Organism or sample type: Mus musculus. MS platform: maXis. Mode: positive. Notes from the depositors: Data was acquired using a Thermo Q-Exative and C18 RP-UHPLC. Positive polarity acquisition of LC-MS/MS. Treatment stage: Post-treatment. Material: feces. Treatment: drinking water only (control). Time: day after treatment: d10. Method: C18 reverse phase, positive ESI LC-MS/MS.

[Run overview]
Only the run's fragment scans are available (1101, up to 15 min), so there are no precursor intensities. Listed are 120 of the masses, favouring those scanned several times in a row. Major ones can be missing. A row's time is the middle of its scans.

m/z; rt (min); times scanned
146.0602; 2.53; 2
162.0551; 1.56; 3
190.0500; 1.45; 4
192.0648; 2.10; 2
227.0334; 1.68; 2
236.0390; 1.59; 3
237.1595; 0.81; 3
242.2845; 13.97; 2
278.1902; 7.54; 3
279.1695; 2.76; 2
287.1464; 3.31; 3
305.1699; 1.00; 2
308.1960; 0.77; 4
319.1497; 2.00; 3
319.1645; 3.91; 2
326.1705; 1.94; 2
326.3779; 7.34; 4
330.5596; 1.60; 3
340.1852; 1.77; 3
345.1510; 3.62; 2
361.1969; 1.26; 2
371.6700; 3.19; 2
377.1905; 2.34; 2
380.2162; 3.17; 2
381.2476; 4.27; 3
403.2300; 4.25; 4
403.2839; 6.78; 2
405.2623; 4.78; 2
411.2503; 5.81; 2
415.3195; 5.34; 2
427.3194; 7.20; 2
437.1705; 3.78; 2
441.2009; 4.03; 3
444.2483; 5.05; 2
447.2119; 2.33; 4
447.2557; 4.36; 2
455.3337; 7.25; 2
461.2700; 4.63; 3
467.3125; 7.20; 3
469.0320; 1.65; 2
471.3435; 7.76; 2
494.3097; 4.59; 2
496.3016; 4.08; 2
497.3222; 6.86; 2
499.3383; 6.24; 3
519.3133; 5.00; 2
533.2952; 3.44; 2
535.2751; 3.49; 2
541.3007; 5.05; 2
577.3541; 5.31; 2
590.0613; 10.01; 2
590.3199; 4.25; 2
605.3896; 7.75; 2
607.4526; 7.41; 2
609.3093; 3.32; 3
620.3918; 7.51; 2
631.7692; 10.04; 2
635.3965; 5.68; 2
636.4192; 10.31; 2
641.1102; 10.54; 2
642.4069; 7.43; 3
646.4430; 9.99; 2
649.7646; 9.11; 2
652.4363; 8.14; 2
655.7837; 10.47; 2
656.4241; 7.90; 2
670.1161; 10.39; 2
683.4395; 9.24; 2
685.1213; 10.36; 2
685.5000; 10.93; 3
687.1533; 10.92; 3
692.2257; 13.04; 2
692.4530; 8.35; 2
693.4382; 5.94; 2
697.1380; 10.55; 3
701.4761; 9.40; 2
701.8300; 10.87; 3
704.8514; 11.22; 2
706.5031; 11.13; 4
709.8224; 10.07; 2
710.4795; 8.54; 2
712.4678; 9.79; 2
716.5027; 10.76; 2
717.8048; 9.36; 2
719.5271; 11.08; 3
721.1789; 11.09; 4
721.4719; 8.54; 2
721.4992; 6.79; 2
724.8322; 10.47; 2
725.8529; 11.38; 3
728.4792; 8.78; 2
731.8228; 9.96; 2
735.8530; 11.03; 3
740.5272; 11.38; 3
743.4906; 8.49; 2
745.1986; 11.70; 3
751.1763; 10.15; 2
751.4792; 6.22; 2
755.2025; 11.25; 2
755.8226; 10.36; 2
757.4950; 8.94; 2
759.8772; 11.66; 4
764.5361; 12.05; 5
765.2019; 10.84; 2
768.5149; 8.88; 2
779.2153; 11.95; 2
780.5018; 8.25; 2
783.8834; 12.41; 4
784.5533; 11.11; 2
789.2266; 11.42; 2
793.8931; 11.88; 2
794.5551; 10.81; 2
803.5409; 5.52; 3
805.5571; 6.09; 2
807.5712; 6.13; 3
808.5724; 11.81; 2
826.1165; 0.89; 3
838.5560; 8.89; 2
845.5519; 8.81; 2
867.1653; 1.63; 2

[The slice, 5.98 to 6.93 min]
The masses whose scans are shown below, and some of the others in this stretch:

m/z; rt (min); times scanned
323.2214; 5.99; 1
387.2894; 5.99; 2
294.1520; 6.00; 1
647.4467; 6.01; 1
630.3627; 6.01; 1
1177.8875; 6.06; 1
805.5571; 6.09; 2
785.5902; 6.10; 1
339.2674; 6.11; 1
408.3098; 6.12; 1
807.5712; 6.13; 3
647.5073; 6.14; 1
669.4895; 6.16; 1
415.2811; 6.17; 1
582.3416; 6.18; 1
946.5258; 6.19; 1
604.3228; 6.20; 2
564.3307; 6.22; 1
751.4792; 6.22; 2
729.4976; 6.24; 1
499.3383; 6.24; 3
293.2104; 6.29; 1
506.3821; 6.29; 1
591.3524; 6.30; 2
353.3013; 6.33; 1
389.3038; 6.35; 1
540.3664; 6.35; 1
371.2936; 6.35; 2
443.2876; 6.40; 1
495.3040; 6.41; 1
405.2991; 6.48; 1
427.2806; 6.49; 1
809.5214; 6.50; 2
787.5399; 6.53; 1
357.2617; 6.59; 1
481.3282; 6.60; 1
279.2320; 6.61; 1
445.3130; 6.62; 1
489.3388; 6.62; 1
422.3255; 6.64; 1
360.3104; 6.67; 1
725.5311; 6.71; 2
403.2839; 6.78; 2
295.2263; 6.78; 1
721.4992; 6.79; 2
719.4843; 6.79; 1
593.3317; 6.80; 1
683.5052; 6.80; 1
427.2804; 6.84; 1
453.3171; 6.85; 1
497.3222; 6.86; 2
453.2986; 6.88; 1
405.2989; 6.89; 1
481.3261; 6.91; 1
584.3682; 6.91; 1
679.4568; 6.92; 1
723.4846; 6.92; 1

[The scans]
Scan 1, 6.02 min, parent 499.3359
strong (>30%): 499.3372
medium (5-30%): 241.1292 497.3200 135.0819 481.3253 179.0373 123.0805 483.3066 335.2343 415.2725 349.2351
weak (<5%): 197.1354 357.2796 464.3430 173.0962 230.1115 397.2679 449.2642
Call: Best ion formula, uncertain: C29H48NaO5+. A better scan would help confirm this.

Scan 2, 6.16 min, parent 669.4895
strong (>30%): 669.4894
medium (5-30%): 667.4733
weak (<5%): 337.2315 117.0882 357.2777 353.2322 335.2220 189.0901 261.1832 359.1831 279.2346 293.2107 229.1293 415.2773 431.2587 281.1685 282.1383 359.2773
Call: Best ion formula, uncertain: C36H70NaO9+. This ion alone may not settle the call.

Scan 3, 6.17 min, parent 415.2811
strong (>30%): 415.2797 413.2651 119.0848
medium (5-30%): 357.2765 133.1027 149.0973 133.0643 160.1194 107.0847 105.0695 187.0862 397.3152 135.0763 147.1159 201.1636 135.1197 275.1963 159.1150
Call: Best ion formula, uncertain: C24H40NaO4+.

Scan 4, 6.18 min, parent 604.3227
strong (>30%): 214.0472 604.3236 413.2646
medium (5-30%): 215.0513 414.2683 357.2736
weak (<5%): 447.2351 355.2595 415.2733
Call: Best ion formula, uncertain: C34H47NNaO7+. (p = 0.64).
Peak formulas, by exact mass:
604.3236 = precursor
413.2646 = C24H38NaO4+
357.2736 = C22H38NaO2+
214.0472 = C10H9NNaO3+
Structure candidates for C34H47NO7 [M+Na]+, most likely first:
CC(CCC(=O)O)C1CCC2C3C(O)CC4CC(OC(=O)CC5C(=O)Nc6ccccc65)CCC4(C)C3CC(O)C12C (in silico): 23%
something else: 77%

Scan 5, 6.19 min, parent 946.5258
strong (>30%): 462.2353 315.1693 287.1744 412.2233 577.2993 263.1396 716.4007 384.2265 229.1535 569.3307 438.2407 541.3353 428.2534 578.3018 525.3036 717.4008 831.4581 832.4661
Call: Formula: undetermined. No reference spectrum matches.

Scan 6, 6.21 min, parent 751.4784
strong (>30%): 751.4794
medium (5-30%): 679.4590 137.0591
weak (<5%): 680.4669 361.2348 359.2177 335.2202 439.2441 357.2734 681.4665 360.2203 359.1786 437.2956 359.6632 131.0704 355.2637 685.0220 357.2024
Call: Best ion formula, uncertain: C36H72NaO14+. This ion alone may not settle the call. (p = 0.73).
Peak formulas, by exact mass:
751.4794 = precursor
355.2637 = C24H35O2+
137.0591 = C8H9O2+
131.0704 = C6H11O3+

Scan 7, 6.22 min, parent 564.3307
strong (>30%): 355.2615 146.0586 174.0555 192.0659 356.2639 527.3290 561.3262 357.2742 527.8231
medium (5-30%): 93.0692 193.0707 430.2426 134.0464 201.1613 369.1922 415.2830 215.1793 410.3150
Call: Fragments with one fitting formula: 93.0692 C7H9+. Formula: undetermined. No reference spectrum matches.

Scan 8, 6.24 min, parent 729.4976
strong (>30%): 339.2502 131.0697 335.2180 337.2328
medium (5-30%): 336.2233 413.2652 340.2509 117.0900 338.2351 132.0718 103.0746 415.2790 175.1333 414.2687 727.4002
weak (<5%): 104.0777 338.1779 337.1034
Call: Best ion formula, uncertain: C36H73O14+. A better scan would help confirm this. (p = 0.78).
Peak formulas, by exact mass:
339.2502 = C20H35O4+
175.1333 = C9H19O3+
131.0697 = C6H11O3+
117.0900 = C6H13O2+
103.0746 = C5H11O2+
Structure candidates for C36H72O14 [M+H]+, most likely first:
CC(O)COC(C)COC(C)COC(C)COC(C)COC(C)COC(C)COC(C)COC(C)COC(C)COC(C)COCCC(=O)O: 15%
something else: 85%

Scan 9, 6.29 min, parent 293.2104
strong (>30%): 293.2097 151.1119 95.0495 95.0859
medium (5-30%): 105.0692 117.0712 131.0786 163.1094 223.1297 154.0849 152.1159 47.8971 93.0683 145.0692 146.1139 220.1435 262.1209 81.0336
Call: Best ion formula, uncertain: C18H29O3+. Much of the strong signal is not assigned to this ion.

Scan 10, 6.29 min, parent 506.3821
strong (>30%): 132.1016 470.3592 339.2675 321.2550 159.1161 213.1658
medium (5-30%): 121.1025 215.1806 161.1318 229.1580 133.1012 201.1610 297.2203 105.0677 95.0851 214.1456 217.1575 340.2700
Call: Likely leucinodeoxycholic acid, CC(C)CC(NC(=O)CCC(C)C1CCC2C3CCC4CC(O)CCC4(C)C3CC(O)C12C)C(=O)O or a close isomer (C30H51NO5, [M+H]+). (p = 0.72).
Peak formulas, by exact mass:
470.3592 = C30H48NO3+
229.1580 = C16H21O+
217.1575 = C15H21O+
161.1318 = C12H17+
159.1161 = C12H15+
133.1012 = C10H13+
132.1016 = C6H14NO2+
95.0851 = C7H11+

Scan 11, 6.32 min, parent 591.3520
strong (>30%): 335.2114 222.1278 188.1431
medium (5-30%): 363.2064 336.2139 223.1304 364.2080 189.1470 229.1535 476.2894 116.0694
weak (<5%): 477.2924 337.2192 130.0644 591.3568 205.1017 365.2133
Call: Best ion formula, uncertain: C34H47N4O5+. (p = 0.63).
Peak formulas, by exact mass:
591.3568 = precursor
476.2894 = C29H38N3O3+
363.2064 = C23H27N2O2+
335.2114 = C22H27N2O+
229.1535 = C11H21N2O3+
222.1278 = C16H16N+
188.1431 = C13H18N+
130.0644 = C9H8N+
116.0694 = C5H10NO2+

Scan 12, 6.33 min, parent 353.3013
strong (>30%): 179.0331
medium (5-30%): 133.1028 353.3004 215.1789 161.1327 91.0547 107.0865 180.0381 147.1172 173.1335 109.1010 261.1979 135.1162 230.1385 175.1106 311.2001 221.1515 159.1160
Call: Fragments with one fitting formula: 147.1172 C11H15+, 135.1162 C10H15+, 109.1010 C8H13+, 91.0547 C7H7+. Formula: undetermined. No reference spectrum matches.

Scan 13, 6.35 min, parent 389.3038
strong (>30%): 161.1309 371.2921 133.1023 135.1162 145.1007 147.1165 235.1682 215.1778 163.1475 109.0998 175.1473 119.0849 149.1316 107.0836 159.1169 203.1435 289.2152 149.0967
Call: The ion is C25H41O3+. (p = 1.00).
Peak formulas, by exact mass:
371.2921 = C25H39O2+
289.2152 = C19H29O2+
235.1682 = C15H23O2+
215.1778 = C16H23+
203.1435 = C14H19O+
175.1473 = C13H19+
163.1475 = C12H19+
159.1169 = C12H15+
149.1316 = C11H17+
149.0967 = C10H13O+
147.1165 = C11H15+
145.1007 = C11H13+
135.1162 = C10H15+
119.0849 = C9H11+
109.0998 = C8H13+
Structure candidates for C25H42O4 [M+H-H2O]+, most likely first:
Methyl Deoxycholate, COC(=O)CCC(C)C1CCC2C3CCC4CC(O)CCC4(C)C3CC(O)C12C: 23%
COC1CCC2(C)C(CCC3C2CC(O)C2(C)C(C(C)CCC(=O)O)CCC32)C1: 3%
something else: 74%

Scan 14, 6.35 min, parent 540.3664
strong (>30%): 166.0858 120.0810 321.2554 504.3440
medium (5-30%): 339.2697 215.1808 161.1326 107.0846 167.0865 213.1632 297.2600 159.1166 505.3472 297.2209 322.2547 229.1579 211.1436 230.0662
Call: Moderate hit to Phe-DCA, CC(CCC(=O)NC(Cc1ccccc1)C(=O)O)C1CCC2C3CCC4CC(O)CCC4(C)C3CC(O)C12C; C33H49NO5 as [M+H]+. The formula is firmer than the structure. Could also be Phenylalanine conjugated chenodeoxycholic acid (CC(CCC(=O)NC(Cc1ccccc1)C(=O)O)C1CCC2C3C(O)CC4CC(O)CCC4(C)C3CCC12C).
Peak formulas, by exact mass:
504.3440 = C33H46NO3+
339.2697 = C24H35O+
321.2554 = C24H33+
297.2209 = C21H29O+
229.1579 = C16H21O+
213.1632 = C16H21+
166.0858 = C9H12NO2+
161.1326 = C12H17+
159.1166 = C12H15+
120.0810 = C8H10N+
107.0846 = C8H11+

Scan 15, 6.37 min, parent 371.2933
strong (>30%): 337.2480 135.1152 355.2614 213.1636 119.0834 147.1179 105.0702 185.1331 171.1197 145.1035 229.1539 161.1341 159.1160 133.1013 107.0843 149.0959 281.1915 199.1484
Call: The ion is C25H39O2+.

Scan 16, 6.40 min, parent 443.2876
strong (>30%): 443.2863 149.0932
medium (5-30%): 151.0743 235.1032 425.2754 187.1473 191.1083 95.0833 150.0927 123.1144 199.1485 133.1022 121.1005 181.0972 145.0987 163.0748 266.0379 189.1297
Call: Precursor loses H2O to 425.2754. Fragments with one fitting formula: 121.1005 C9H13+. Formula: undetermined. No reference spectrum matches.

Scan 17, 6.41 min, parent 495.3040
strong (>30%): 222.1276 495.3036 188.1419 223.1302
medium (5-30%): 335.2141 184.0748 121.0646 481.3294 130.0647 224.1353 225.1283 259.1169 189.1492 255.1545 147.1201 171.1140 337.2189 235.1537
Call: Fragments with one fitting formula: 130.0647 C9H8N+. Formula: undetermined. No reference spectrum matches.

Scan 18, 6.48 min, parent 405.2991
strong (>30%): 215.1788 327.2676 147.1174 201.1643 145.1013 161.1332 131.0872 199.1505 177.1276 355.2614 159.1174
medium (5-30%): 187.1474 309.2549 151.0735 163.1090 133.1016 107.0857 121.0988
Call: C25H40O4, [M+H]+: methyl (3alpha)-3-hydroxy-12-oxocholan-24-oate or an isomer (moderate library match). COC(=O)CCC(C)C1CCC2C3CCC4CC(O)CCC4(C)C3CC(=O)C12C.
Peak formulas, by exact mass:
355.2614 = C24H35O2+
327.2676 = C23H35O+
309.2549 = C23H33+
215.1788 = C16H23+
201.1643 = C15H21+
187.1474 = C14H19+
161.1332 = C12H17+
159.1174 = C12H15+
147.1174 = C11H15+
145.1013 = C11H13+
133.1016 = C10H13+
107.0857 = C8H11+

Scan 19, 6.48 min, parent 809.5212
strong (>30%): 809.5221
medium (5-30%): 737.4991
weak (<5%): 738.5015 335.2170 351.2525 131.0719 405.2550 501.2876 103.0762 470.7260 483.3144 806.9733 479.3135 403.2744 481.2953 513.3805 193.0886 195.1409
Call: Fragments with one fitting formula: 103.0762 C5H11O2+. Formula: undetermined. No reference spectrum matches.

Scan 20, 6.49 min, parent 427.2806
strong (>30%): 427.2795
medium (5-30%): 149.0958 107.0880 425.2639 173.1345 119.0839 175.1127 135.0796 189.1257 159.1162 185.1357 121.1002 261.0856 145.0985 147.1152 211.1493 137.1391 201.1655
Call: Appears at about the same time as scan 18, and the two masses fit one molecule, C25H40O4, as [M+H]+ there and [M+Na]+ here. So this ion is probably C25H40NaO4+.

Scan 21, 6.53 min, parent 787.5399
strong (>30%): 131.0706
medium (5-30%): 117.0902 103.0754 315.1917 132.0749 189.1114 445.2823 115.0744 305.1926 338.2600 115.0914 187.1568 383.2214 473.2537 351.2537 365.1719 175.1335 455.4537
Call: Best ion formula, uncertain: C39H79O15+. (p = 0.52).
Peak formulas, by exact mass:
383.2214 = C24H31O4+
365.1719 = C23H25O4+
351.2537 = C21H35O4+
189.1114 = C9H17O4+
175.1335 = C9H19O3+
131.0706 = C6H11O3+
117.0902 = C6H13O2+
115.0744 = C6H11O2+
103.0754 = C5H11O2+
Structure candidates for C39H78O15 [M+H]+, most likely first:
CC(O)COC(C)COC(C)COC(C)COC(C)COC(C)COC(C)COC(C)COC(C)COC(C)COC(C)COC(C)COCCC(=O)O: 20%
something else: 80%

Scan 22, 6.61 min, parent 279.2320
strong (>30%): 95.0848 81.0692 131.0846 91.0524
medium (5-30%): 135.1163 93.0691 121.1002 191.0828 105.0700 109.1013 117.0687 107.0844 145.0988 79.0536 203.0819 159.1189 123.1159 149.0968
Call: Likely the lipid FA 18:3 (C18H30O2, [M+H]+). (p = 0.70).
Peak formulas, by exact mass:
149.0968 = C10H13O+
135.1163 = C10H15+
131.0846 = C10H11+
123.1159 = C9H15+
121.1002 = C9H13+
117.0687 = C9H9+
109.1013 = C8H13+
107.0844 = C8H11+
105.0700 = C8H9+
95.0848 = C7H11+
93.0691 = C7H9+
81.0692 = C6H9+
79.0536 = C6H7+

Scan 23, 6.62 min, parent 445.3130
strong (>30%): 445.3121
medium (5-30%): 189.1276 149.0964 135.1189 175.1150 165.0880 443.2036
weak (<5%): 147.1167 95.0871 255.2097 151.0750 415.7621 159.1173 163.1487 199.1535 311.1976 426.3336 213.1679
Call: Fragments with one fitting formula: 163.1487 C12H19+, 159.1173 C12H15+, 149.0964 C10H13O+, 147.1167 C11H15+. Formula: undetermined. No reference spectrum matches.

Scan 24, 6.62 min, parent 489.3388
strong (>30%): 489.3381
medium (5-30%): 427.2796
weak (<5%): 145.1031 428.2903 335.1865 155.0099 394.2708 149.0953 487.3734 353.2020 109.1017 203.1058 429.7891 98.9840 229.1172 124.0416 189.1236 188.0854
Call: Fragments with one fitting formula: 109.1017 C8H13+. Formula: undetermined. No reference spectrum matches.

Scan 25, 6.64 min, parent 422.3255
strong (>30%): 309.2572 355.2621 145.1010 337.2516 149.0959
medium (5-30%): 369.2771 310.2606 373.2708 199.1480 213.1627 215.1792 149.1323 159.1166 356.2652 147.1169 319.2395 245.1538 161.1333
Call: Likely methyl (3alpha)-3-hydroxy-12-oxocholan-24-oate, COC(=O)CCC(C)C1CCC2C3CCC4CC(O)CCC4(C)C3CC(=O)C12C or a close isomer (C25H40O4, [M+NH4]+). (p = 0.88).
Peak formulas, by exact mass:
373.2708 = C24H37O3+
369.2771 = C25H37O2+
355.2621 = C24H35O2+
337.2516 = C24H33O+
319.2395 = C24H31+
309.2572 = C23H33+
215.1792 = C16H23+
213.1627 = C16H21+
199.1480 = C15H19+
159.1166 = C12H15+
149.1323 = C11H17+
149.0959 = C10H13O+
147.1169 = C11H15+
145.1010 = C11H13+
Structure candidates for C25H40O4 [M+NH4]+, most likely first:
methyl (3alpha)-3-hydroxy-12-oxocholan-24-oate, COC(=O)CCC(C)C1CCC2C3CCC4CC(O)CCC4(C)C3CC(=O)C12C: 34%
COC1CCC2(C)C(CCC3C2CC(=O)C2(C)C(C(C)CCC(=O)O)CCC32)C1: 9%
COC(=O)CCC(C)C1CCC2C3CCC4CCCCC4(C)C3C(O)C(=O)C12C: 3%
something else: 54%

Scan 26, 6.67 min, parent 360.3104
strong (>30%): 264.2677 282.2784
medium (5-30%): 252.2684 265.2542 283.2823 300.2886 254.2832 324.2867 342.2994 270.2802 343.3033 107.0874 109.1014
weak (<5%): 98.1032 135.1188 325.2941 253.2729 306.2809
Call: A weak lead: Cer 20:0;O3, C20H41NO4, [M+H]+. (p = 0.67).
Peak formulas, by exact mass:
342.2994 = C20H40NO3+
324.2867 = C20H38NO2+
300.2886 = C18H38NO2+
282.2784 = C18H36NO+
270.2802 = C17H36NO+
264.2677 = C18H34N+
254.2832 = C17H36N+
252.2684 = C17H34N+
109.1014 = C8H13+

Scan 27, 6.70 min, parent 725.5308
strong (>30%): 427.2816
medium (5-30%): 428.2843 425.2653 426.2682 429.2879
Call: Ranked ion formulas (unconfirmed): C40H73N2O9+, score 0.22. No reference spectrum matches.

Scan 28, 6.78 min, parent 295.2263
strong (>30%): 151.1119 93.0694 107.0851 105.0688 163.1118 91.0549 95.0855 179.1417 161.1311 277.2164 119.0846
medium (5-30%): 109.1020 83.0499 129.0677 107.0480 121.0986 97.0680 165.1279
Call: The ion is C18H31O3+. (p = 1.00).
Peak formulas, by exact mass:
277.2164 = C18H29O2+
179.1417 = C12H19O+
165.1279 = C11H17O+
163.1118 = C11H15O+
161.1311 = C12H17+
151.1119 = C10H15O+
119.0846 = C9H11+
109.1020 = C8H13+
107.0851 = C8H11+
107.0480 = C7H7O+
105.0688 = C8H9+
95.0855 = C7H11+
93.0694 = C7H9+
91.0549 = C7H7+
83.0499 = C5H7O+

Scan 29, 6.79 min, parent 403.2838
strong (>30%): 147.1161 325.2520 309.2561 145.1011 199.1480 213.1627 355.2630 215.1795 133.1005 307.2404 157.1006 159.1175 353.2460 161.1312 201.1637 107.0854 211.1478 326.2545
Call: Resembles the [M+H-2H2O]+ spectrum of a known compound (COC(=O)CCC(C)C1CC(O)C2C3C(O)CC4CC(O)CCC4(C)C3CCC12C, m/z 387.2894); the precursor differs by +O. 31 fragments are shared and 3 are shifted. Ion formula C25H39O4+. The link is tentative.
Peak formulas, by exact mass:
355.2630 = C24H35O2+
353.2460 = C24H33O2+
215.1795 = C16H23+
213.1627 = C16H21+
211.1478 = C16H19+
201.1637 = C15H21+
199.1480 = C15H19+
161.1312 = C12H17+
159.1175 = C12H15+
157.1006 = C12H13+
147.1161 = C11H15+
145.1011 = C11H13+
133.1005 = C10H13+
107.0854 = C8H11+

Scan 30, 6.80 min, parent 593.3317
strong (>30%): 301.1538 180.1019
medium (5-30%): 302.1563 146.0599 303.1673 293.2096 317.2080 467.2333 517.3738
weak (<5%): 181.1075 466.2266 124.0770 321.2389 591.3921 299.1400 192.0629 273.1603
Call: Tentatively Urobilinogen, CCC1=C(C)C(Cc2[nH]c(Cc3[nH]c(CC4NC(=O)C(C)=C4CC)c(C)c3CCC(=O)O)c(CCC(=O)O)c2C)NC1=O (C33H44N4O6, [M+H]+). (p = 0.56).
Peak formulas, by exact mass:
467.2333 = C30H31N2O3+
317.2080 = C15H29N2O5+
301.1538 = C17H21N2O3+
293.2096 = C18H29O3+
180.1019 = C10H14NO2+
146.0599 = C9H8NO+
Structure candidates for C33H44N4O6 [M+H]+, most likely first:
Urobilinogen, CCC1=C(C)C(Cc2[nH]c(Cc3[nH]c(CC4NC(=O)C(C)=C4CC)c(C)c3CCC(=O)O)c(CCC(=O)O)c2C)NC1=O: 56%
something else: 44%

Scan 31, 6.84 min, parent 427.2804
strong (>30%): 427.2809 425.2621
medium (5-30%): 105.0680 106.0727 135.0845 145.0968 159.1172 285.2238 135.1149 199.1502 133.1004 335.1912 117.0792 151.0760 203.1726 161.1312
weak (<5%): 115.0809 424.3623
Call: The ion is C25H40NaO4+. This ion alone may not settle the call.

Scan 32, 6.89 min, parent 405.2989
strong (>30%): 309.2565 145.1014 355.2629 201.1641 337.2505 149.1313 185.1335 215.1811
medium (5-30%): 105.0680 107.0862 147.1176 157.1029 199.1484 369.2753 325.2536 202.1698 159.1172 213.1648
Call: Level 3: C25H40O4 | [M+H]+ | methyl (3alpha)-3-hydroxy-12-oxocholan-24-oate or isomer | COC(=O)CCC(C)C1CCC2C3CCC4CC(O)CCC4(C)C3CC(=O)C12C.
Peak formulas, by exact mass:
369.2753 = C25H37O2+
355.2629 = C24H35O2+
337.2505 = C24H33O+
309.2565 = C23H33+
213.1648 = C16H21+
201.1641 = C15H21+
199.1484 = C15H19+
159.1172 = C12H15+
149.1313 = C11H17+
147.1176 = C11H15+
145.1014 = C11H13+
107.0862 = C8H11+

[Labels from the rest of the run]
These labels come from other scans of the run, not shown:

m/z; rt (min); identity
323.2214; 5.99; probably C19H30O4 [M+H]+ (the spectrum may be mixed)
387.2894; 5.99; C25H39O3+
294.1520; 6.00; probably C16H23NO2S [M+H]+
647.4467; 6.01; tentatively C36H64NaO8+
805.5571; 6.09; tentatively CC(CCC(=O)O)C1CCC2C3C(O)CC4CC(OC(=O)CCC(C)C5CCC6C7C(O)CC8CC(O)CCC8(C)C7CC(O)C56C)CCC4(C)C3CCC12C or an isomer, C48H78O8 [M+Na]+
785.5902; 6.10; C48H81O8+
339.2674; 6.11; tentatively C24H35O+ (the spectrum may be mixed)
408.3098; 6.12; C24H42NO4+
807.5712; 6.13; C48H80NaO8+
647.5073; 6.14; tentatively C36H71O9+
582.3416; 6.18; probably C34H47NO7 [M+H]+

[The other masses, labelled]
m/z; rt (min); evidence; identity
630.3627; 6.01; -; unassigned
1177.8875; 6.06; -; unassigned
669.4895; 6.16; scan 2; tentatively C36H70NaO9+
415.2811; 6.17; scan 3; tentatively C24H40NaO4+
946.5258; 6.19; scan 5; unassigned
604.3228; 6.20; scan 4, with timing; probably [M+Na]+ of the molecule that gives 582.3416 (C34H47NO7)
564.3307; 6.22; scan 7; unassigned
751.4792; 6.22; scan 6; tentatively C36H72NaO14+
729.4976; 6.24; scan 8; tentatively C36H73O14+
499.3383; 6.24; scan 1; tentatively C29H48NaO5+
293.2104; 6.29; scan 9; tentatively C18H29O3+ (the spectrum may be mixed)
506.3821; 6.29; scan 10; likely leucinodeoxycholic acid or an isomer, C30H51NO5 [M+H]+
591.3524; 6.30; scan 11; tentatively C34H47N4O5+
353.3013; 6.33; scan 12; unassigned
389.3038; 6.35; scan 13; C25H41O3+
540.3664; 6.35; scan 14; tentatively Phe-DCA or an isomer, C33H49NO5 [M+H]+
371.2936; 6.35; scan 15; probably C25H39O2+
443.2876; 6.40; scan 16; unassigned
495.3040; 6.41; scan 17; unassigned
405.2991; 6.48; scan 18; tentatively methyl (3alpha)-3-hydroxy-12-oxocholan-24-oate or an isomer, C25H40O4 [M+H]+
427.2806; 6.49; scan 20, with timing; probably [M+Na]+ of the molecule that gives 405.2991 (C25H40O4)
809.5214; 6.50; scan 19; unassigned
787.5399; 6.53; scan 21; tentatively C39H79O15+
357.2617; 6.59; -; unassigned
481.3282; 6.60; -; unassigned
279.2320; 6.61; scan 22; likely FA 18:3, C18H30O2 [M+H]+
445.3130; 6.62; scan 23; unassigned
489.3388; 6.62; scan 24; unassigned
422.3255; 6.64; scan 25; likely methyl (3alpha)-3-hydroxy-12-oxocholan-24-oate or an isomer, C25H40O4 [M+NH4]+
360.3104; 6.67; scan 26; tentatively Cer 20:0;O3, C20H41NO4 [M+H]+
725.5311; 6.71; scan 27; unassigned
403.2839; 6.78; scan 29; C25H39O4+
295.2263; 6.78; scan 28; C18H31O3+
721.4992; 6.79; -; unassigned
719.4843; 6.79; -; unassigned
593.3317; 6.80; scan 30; tentatively Urobilinogen, C33H44N4O6 [M+H]+
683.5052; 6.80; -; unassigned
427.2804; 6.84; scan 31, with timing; probably [M+Na]+ of the molecule that gives 405.2989 (C25H40O4)
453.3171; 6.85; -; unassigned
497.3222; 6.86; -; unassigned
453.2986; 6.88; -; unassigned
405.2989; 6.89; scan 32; tentatively methyl (3alpha)-3-hydroxy-12-oxocholan-24-oate or an isomer, C25H40O4 [M+H]+
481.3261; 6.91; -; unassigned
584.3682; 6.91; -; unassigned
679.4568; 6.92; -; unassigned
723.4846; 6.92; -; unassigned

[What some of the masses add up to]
- At 6.18 min, 2 masses probably come from one molecule, C34H47NO7: 582.3416 [M+H]+ and 604.3228 [M+Na]+.
- At 6.48 min, 2 masses probably come from one molecule, tentatively methyl (3alpha)-3-hydroxy-12-oxocholan-24-oate or an isomer (C25H40O4): 405.2991 [M+H]+ and 427.2806 [M+Na]+.
- At 6.89 min, 2 masses probably come from one molecule, tentatively methyl (3alpha)-3-hydroxy-12-oxocholan-24-oate or an isomer (C25H40O4): 405.2989 [M+H]+ and 427.2804 [M+Na]+.